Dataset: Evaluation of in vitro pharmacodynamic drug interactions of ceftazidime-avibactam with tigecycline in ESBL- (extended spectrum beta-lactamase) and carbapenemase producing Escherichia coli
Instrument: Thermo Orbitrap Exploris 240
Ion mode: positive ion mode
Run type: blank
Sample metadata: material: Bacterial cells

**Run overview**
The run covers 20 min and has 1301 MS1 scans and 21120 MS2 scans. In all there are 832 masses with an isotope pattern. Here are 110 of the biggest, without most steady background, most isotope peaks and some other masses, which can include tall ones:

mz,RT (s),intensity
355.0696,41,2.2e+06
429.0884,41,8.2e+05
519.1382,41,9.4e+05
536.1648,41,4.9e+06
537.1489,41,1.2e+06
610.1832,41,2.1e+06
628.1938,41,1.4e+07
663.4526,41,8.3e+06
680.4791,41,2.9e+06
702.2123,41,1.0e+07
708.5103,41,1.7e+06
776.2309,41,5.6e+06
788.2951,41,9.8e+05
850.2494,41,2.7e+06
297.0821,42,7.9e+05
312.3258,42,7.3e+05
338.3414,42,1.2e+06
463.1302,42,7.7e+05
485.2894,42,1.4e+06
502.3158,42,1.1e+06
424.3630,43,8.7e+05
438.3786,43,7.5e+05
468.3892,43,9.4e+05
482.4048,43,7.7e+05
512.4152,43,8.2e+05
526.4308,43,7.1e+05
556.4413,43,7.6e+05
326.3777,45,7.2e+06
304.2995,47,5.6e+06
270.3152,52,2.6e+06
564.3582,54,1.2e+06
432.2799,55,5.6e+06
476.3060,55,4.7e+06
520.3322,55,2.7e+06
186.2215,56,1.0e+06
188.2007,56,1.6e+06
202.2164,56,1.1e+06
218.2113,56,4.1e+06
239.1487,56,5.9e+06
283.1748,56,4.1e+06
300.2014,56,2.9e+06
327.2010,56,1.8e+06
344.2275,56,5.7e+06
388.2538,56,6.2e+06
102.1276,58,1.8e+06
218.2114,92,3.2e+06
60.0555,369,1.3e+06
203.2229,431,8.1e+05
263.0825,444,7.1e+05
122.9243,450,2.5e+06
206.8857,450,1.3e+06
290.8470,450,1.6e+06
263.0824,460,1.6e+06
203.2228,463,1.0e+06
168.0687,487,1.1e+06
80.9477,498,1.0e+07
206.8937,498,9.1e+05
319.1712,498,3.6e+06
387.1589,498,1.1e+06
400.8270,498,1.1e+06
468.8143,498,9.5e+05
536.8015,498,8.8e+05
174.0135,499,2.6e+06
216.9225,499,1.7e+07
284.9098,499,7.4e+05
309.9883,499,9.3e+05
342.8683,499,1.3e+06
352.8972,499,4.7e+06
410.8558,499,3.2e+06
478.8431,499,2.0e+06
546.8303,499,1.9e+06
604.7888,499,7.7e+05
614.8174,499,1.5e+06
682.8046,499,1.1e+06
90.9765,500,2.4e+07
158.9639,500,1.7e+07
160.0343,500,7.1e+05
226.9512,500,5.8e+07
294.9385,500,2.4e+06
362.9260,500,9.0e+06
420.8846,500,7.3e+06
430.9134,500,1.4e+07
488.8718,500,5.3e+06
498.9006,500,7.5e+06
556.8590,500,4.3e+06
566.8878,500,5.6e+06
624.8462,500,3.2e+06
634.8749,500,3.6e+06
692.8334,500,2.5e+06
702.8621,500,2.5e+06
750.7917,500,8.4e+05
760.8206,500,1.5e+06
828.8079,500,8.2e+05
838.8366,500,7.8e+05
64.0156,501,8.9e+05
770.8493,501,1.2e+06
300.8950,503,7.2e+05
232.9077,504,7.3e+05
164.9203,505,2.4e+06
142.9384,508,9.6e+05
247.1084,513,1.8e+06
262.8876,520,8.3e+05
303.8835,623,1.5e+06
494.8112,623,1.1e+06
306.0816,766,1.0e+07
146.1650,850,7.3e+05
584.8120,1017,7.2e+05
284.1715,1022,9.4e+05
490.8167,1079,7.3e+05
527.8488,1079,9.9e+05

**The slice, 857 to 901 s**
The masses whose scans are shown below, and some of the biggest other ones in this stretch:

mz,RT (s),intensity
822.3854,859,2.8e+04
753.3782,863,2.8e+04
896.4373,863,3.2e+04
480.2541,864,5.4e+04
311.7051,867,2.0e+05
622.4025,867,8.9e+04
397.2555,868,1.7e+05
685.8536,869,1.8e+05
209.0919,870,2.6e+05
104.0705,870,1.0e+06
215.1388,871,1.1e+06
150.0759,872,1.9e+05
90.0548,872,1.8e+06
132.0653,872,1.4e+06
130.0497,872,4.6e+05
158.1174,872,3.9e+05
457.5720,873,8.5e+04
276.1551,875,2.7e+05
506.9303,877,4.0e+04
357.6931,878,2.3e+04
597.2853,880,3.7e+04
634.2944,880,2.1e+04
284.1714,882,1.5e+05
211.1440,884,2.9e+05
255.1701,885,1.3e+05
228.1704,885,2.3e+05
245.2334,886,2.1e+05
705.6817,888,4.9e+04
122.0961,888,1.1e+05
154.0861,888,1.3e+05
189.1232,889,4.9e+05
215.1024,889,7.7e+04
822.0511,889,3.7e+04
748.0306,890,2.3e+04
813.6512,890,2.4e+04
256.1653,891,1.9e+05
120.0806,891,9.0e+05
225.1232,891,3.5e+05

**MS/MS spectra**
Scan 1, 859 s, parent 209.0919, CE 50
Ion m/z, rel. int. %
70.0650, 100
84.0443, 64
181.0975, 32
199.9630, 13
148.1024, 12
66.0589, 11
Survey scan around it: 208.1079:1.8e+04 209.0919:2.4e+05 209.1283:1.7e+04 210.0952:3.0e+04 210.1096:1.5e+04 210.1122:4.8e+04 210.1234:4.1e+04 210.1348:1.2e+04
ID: The ion is C10H13N2O3+. Likely class: Carboxylic acids and derivatives.
Peak formulas, by exact mass:
- 70.0650: C4H8N+ (C6H5NO3 lost)
- 84.0443: C4H6NO+ (C6H7NO2 lost)
- 181.0975: C9H13N2O2+ (CO lost)
Structure candidates, most likely first:
- 1,7-diazatricyclo[7.3.0.03,7]dodecane-2,6,8-trione, O=C1C2CCC(=O)N2C(=O)C2CCCN12 as [M+H]+, p=0.21
- Cyclo(Pro-Glu), O=C(O)CCC1NC(=O)C2CCCN2C1=O as [M+H-H2O]+, p=0.10
- PyroGlu-Pro, O=C1CCC(C(=O)N2CCCC2C(=O)O)N1 as [M+H-H2O]+, p=0.06
- other, p=0.63

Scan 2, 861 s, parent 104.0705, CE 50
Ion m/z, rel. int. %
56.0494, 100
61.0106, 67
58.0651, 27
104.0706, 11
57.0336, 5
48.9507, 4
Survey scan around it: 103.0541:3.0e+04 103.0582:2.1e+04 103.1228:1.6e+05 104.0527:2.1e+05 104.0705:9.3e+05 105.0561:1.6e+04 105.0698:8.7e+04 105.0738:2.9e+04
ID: Ion C4H10NO2+, likely [M+H]+ of C4H9NO2; structure open.
Peak formulas, by exact mass:
- 56.0494: C3H6N+ (CH4O2 lost)
- 57.0336: C3H5O+ (CH5NO lost)
- 58.0651: C3H8N+ (CH2O2 lost)
- 104.0706: C4H10NO2+ (precursor)
Structure candidates for C4H9NO2 [M+H]+, most likely first:
- (3-aminooxetan-3-yl)methanol, NC1(CO)COC1, p=0.11
- other, p=0.89

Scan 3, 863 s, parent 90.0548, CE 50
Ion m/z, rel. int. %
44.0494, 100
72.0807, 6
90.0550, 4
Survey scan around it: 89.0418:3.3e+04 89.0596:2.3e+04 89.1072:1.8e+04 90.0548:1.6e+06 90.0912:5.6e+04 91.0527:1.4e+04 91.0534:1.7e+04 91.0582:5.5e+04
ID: [M+H]+ of C3H7NO2; best candidate, uncertain: Alanine, CC(N)C(=O)O. Likely class: Carboxylic acids and derivatives.
Peak formulas, by exact mass:
- 44.0494: C2H6N+ (CH2O2 lost)
- 90.0550: C3H8NO2+ (precursor)
Structure candidates for C3H7NO2 [M+H]+, most likely first:
- Alanine, CC(N)C(=O)O, p=0.51
- Sarcosine, CNCC(=O)O, p=0.13
- other, p=0.36

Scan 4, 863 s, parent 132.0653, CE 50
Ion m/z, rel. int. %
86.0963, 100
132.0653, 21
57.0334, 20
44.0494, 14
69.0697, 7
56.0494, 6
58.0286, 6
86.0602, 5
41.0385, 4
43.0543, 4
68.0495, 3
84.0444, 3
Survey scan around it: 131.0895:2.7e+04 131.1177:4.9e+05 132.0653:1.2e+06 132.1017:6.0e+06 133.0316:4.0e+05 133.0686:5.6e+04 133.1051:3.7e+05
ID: The ion is C5H10NO3+. Some main peaks are unassigned, so the spectrum may be mixed. The spectrum may be mixed.

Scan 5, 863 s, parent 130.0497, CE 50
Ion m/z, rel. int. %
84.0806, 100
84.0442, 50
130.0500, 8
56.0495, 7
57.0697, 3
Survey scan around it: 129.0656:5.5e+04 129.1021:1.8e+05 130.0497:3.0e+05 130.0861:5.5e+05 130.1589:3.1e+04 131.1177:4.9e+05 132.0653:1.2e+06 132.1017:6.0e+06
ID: The ion is C5H8NO3+. Some main peaks are unassigned, so the spectrum may be mixed. The spectrum may be mixed.

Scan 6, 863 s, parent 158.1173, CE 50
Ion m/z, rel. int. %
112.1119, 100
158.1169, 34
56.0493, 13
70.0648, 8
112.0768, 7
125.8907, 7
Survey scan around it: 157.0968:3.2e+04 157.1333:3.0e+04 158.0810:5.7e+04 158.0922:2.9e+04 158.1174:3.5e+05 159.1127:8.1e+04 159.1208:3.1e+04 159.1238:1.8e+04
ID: Ion C8H16NO2+, likely [M+H]+ of C8H15NO2; structure open. Likely class: Carboxylic acids and derivatives.
Peak formulas, by exact mass:
- 56.0493: C3H6N+ (C5H10O2 lost)
- 70.0648: C4H8N+ (C4H8O2 lost)
- 112.1119: C7H14N+ (CH2O2 lost)
- 158.1169: C8H16NO2+ (precursor)

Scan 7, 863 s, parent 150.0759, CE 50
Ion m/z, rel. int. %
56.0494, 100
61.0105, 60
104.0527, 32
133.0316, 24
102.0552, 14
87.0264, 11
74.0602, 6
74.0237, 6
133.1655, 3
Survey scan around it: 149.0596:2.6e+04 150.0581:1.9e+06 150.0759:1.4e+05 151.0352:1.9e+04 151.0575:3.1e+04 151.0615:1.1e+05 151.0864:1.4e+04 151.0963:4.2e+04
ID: Ion C5H12NO4+, likely [M+H]+ of C5H11NO4; structure open. Some main peaks are unassigned, so the spectrum may be mixed. The spectrum may be mixed.

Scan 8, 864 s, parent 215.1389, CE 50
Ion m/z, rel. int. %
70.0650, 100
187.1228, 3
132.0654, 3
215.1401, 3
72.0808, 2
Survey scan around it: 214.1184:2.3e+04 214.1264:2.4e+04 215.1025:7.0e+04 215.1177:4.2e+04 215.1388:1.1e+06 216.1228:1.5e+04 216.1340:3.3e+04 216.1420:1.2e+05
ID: Ion C10H19N2O3+, likely [M+H]+ of C10H18N2O3; structure open. Likely class: Carboxylic acids and derivatives.
Peak formulas, by exact mass:
- 70.0650: C4H8N+ (C6H11NO3 lost)
- 215.1401: C10H19N2O3+ (precursor)
Structure candidates for C10H18N2O3 [M+H]+, most likely first:
- H-Pro-Val-OH, CC(C)C(NC(=O)C1CCCN1)C(=O)O, p=0.23
- Valylproline, CC(C)C(N)C(=O)N1CCCC1C(=O)O, p=0.03
- other, p=0.74

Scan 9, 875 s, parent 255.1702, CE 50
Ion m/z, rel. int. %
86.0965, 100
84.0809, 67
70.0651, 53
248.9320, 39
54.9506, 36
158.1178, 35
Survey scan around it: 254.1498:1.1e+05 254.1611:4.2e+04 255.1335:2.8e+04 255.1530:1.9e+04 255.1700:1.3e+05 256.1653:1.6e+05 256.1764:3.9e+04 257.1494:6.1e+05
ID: The ion is C13H23N2O3+.
Peak formulas, by exact mass:
- 70.0651: C4H8N+ (C9H15NO3 lost)
- 84.0809: C5H10N+ (C8H13NO3 lost)
- 86.0965: C5H12N+ (C8H11NO3 lost)
- 158.1178: C8H16NO2+ (C5H7NO lost)

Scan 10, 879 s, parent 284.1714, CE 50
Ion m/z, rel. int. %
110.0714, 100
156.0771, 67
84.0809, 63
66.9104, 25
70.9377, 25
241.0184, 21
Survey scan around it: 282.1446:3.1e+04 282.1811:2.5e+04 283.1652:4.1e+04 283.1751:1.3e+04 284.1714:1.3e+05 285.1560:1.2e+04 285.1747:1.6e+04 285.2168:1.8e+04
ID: Tentatively lysylhistidine, NCCCCC(N)C(=O)NC(Cc1cnc[nH]1)C(=O)O or a related isomer (C12H21N5O3, [M+H]+). Likely class: Carboxylic acids and derivatives.
Peak formulas, by exact mass:
- 84.0809: C5H10N+
- 110.0714: C5H8N3+ (C7H14N2O3 lost)
- 156.0771: C6H10N3O2+ (C6H12N2O lost)

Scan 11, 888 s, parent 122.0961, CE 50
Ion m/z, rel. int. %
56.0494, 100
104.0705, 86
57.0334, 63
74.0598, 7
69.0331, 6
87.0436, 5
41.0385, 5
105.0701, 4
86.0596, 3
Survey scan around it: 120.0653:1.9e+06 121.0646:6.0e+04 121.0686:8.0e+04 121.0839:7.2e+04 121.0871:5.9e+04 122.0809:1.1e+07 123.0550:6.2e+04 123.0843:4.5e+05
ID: The ion is C8H12N+. The spectrum may be mixed.

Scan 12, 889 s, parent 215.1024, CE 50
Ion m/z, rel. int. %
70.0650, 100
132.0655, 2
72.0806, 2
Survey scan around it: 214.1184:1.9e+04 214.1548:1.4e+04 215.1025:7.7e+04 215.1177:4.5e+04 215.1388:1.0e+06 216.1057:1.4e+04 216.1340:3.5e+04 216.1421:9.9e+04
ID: Ion C9H15N2O4+, likely [M+H]+ of C9H14N2O4; structure open. Likely class: Carboxylic acids and derivatives. The spectrum may be mixed.
Peak formulas, by exact mass:
- 70.0650: C4H8N+ (C5H7NO4 lost)

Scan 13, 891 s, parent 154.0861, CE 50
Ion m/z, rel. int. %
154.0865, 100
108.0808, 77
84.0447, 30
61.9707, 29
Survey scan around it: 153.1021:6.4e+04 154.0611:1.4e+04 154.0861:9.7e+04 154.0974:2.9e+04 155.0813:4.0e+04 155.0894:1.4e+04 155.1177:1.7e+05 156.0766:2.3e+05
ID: The ion is C8H12NO2+.
Peak formulas, by exact mass:
- 84.0447: C4H6NO+ (C4H6O lost)
- 108.0808: C7H10N+ (CH2O2 lost)
- 154.0865: C8H12NO2+ (precursor)

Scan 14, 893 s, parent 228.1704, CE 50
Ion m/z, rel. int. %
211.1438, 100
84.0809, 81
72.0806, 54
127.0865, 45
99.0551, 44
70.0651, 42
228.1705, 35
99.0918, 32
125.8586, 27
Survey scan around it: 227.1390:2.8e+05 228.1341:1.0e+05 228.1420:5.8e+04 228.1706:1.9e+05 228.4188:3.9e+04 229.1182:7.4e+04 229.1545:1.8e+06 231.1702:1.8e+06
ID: The ion is C11H22N3O2+.
Peak formulas, by exact mass:
- 70.0651: C4H8N+ (C7H14N2O2 lost)
- 72.0806: C4H10N+ (C7H12N2O2 lost)
- 84.0809: C5H10N+ (C6H12N2O2 lost)
- 99.0551: C4H7N2O+ (C7H15NO lost)
- 99.0918: C5H11N2+ (C6H11NO2 lost)
- 127.0865: C6H11N2O+ (C5H11NO lost)
- 211.1438: C11H19N2O2+ (NH3 lost)
- 228.1705: C11H22N3O2+ (precursor)

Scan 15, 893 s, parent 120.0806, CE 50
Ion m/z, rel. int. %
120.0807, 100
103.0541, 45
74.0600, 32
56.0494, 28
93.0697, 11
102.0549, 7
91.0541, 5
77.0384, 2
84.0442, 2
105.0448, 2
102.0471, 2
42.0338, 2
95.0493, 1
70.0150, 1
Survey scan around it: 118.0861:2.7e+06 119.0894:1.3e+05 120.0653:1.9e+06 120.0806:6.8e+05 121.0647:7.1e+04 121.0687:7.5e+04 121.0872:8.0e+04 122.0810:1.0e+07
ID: The ion is C8H10N+. Possibly formed in the source.
Peak formulas, by exact mass:
- 56.0494: C3H6N+ (C5H4 lost)
- 77.0384: C6H5+ (C2H5N lost)
- 91.0541: C7H7+ (CH3N lost)
- 93.0697: C7H9+ (HCN lost)
- 103.0541: C8H7+ (NH3 lost)
- 120.0807: C8H10N+ (precursor)

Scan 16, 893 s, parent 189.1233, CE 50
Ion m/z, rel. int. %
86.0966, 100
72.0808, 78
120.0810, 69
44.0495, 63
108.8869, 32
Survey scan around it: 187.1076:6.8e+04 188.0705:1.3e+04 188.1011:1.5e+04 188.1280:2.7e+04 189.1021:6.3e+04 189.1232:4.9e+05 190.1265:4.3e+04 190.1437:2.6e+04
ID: The ion is C8H17N2O3+. Likely class: Carboxylic acids and derivatives.
Peak formulas, by exact mass:
- 44.0495: C2H6N+ (C6H11NO3 lost)
- 72.0808: C4H10N+ (C4H7NO3 lost)
- 86.0966: C5H12N+ (C3H5NO3 lost)

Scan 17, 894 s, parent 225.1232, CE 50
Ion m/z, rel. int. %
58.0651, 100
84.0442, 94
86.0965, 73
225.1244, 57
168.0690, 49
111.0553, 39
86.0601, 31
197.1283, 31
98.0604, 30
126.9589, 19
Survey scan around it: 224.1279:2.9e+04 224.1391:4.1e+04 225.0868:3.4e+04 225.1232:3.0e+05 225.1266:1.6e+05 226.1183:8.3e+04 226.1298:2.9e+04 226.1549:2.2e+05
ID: The ion is C11H17N2O3+.
Peak formulas, by exact mass:
- 58.0651: C3H8N+ (C8H9NO3 lost)
- 84.0442: C4H6NO+ (C7H11NO2 lost)
- 86.0601: C4H8NO+ (C7H9NO2 lost)
- 86.0965: C5H12N+ (C6H5NO3 lost)
- 98.0604: C5H8NO+ (C6H9NO2 lost)
- 111.0553: C5H7N2O+ (C6H10O2 lost)
- 197.1283: C10H17N2O2+ (CO lost)
- 225.1244: C11H17N2O3+ (precursor)

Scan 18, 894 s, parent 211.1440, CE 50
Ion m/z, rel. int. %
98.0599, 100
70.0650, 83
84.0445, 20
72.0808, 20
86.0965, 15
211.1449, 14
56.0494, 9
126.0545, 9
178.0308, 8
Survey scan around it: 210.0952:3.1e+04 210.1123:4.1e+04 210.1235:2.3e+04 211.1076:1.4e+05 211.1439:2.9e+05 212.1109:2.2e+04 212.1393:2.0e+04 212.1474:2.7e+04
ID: The ion is C11H19N2O2+. Likely class: Carboxylic acids and derivatives.
Peak formulas, by exact mass:
- 56.0494: C3H6N+ (C8H13NO2 lost)
- 70.0650: C4H8N+ (C7H11NO2 lost)
- 72.0808: C4H10N+ (C7H9NO2 lost)
- 84.0445: C4H6NO+ (C7H13NO lost)
- 86.0965: C5H12N+ (C6H7NO2 lost)
- 98.0599: C5H8NO+ (C6H11NO lost)
- 126.0545: C6H8NO2+ (C5H11N lost)
- 211.1449: C11H19N2O2+ (precursor)

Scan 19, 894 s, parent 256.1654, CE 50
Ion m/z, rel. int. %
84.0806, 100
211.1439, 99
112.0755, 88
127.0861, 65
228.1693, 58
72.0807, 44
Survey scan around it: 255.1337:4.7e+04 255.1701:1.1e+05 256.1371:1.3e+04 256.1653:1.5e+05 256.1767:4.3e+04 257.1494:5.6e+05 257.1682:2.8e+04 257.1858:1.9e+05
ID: Tentative composition C12H22N3O3+.
Peak formulas, by exact mass:
- 72.0807: C4H10N+ (C8H12N2O3 lost)
- 84.0806: C5H10N+ (C7H12N2O3 lost)
- 112.0755: C6H10NO+ (C6H12N2O2 lost)
- 127.0861: C6H11N2O+ (C6H11NO2 lost)
- 211.1439: C11H19N2O2+ (CH3NO lost)

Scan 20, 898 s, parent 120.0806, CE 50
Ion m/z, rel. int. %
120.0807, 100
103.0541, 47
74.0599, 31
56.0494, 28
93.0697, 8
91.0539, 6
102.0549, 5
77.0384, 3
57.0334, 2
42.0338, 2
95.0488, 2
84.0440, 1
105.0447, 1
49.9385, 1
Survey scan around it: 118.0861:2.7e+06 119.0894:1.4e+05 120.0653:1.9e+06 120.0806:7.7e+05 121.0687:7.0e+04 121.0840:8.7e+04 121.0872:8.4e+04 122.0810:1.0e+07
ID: The ion is C8H10N+. Possibly formed in the source.
Peak formulas, by exact mass:
- 42.0338: C2H4N+ (C6H6 lost)
- 56.0494: C3H6N+ (C5H4 lost)
- 77.0384: C6H5+ (C2H5N lost)
- 91.0539: C7H7+ (CH3N lost)
- 93.0697: C7H9+ (HCN lost)
- 103.0541: C8H7+ (NH3 lost)
- 120.0807: C8H10N+ (precursor)

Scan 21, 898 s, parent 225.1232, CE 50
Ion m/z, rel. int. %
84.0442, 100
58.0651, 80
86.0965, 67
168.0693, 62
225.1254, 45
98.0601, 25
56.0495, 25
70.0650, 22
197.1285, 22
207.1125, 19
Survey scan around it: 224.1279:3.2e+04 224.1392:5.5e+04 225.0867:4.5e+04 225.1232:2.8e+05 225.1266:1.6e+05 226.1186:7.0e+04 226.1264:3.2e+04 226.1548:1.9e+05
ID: The ion is C11H17N2O3+.
Peak formulas, by exact mass:
- 56.0495: C3H6N+ (C8H11NO3 lost)
- 58.0651: C3H8N+ (C8H9NO3 lost)
- 70.0650: C4H8N+ (C7H9NO3 lost)
- 84.0442: C4H6NO+ (C7H11NO2 lost)
- 86.0965: C5H12N+ (C6H5NO3 lost)
- 98.0601: C5H8NO+ (C6H9NO2 lost)
- 197.1285: C10H17N2O2+ (CO lost)
- 207.1125: C11H15N2O2+ (H2O lost)
- 225.1254: C11H17N2O3+ (precursor)

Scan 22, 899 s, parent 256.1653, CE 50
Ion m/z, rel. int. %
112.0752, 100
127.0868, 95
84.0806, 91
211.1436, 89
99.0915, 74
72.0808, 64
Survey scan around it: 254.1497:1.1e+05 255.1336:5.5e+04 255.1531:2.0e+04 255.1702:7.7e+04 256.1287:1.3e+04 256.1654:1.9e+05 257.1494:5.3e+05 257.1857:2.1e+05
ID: The ion is C12H22N3O3+. Likely class: Carboxylic acids and derivatives.
Peak formulas, by exact mass:
- 72.0808: C4H10N+ (C8H12N2O3 lost)
- 84.0806: C5H10N+ (C7H12N2O3 lost)
- 99.0915: C5H11N2+ (C7H11NO3 lost)
- 112.0752: C6H10NO+ (C6H12N2O2 lost)
- 127.0868: C6H11N2O+ (C6H11NO2 lost)
- 211.1436: C11H19N2O2+ (CH3NO lost)

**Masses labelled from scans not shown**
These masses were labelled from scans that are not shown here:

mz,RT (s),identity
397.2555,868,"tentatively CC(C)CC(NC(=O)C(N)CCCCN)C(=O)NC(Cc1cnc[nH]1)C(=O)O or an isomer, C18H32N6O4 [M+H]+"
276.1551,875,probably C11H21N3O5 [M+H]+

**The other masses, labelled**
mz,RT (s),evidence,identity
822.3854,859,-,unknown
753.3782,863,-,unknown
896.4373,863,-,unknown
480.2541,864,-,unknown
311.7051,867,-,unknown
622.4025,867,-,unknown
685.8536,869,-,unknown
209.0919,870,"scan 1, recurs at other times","C10H13N2O3+ (perhaps background, or a peak's tail)"
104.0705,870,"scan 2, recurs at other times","probably C4H9NO2 [M+H]+ (perhaps background, or a peak's tail)"
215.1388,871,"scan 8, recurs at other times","probably C10H18N2O3 [M+H]+ (perhaps background, or a peak's tail)"
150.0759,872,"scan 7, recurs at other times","probably C5H11NO4 [M+H]+ (the spectrum may be mixed) (perhaps background, or a peak's tail)"
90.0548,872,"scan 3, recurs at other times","tentatively Alanine, C3H7NO2 [M+H]+ (perhaps background, or a peak's tail)"
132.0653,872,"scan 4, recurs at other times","probably C5H10NO3+ (the spectrum may be mixed) (perhaps background, or a peak's tail)"
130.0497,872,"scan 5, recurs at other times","probably C5H8NO3+ (the spectrum may be mixed) (perhaps background, or a peak's tail)"
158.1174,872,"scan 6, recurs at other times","probably C8H15NO2 [M+H]+ (perhaps background, or a peak's tail)"
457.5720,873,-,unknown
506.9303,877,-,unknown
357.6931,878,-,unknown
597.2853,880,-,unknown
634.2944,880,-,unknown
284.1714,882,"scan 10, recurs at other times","tentatively lysylhistidine or an isomer, C12H21N5O3 [M+H]+ (perhaps background, or a peak's tail)"
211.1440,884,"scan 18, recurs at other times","C11H19N2O2+ (perhaps background, or a peak's tail)"
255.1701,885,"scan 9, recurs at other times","C13H23N2O3+ (perhaps background, or a peak's tail)"
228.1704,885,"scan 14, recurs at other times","C11H22N3O2+ (perhaps background, or a peak's tail)"
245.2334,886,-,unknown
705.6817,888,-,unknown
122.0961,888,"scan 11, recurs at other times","probably C8H12N+ (the spectrum may be mixed) (perhaps background, or a peak's tail)"
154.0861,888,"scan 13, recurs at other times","C8H12NO2+ (perhaps background, or a peak's tail)"
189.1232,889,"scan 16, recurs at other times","C8H17N2O3+ (perhaps background, or a peak's tail)"
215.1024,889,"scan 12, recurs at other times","probably C9H14N2O4 [M+H]+ (the spectrum may be mixed) (perhaps background, or a peak's tail)"
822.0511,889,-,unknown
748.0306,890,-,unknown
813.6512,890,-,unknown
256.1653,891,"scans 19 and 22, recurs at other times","tentatively C12H22N3O3+ (perhaps background, or a peak's tail)"
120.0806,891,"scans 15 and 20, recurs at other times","C8H10N+ (perhaps background, or a peak's tail)"
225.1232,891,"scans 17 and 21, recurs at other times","C11H17N2O3+ (perhaps background, or a peak's tail)"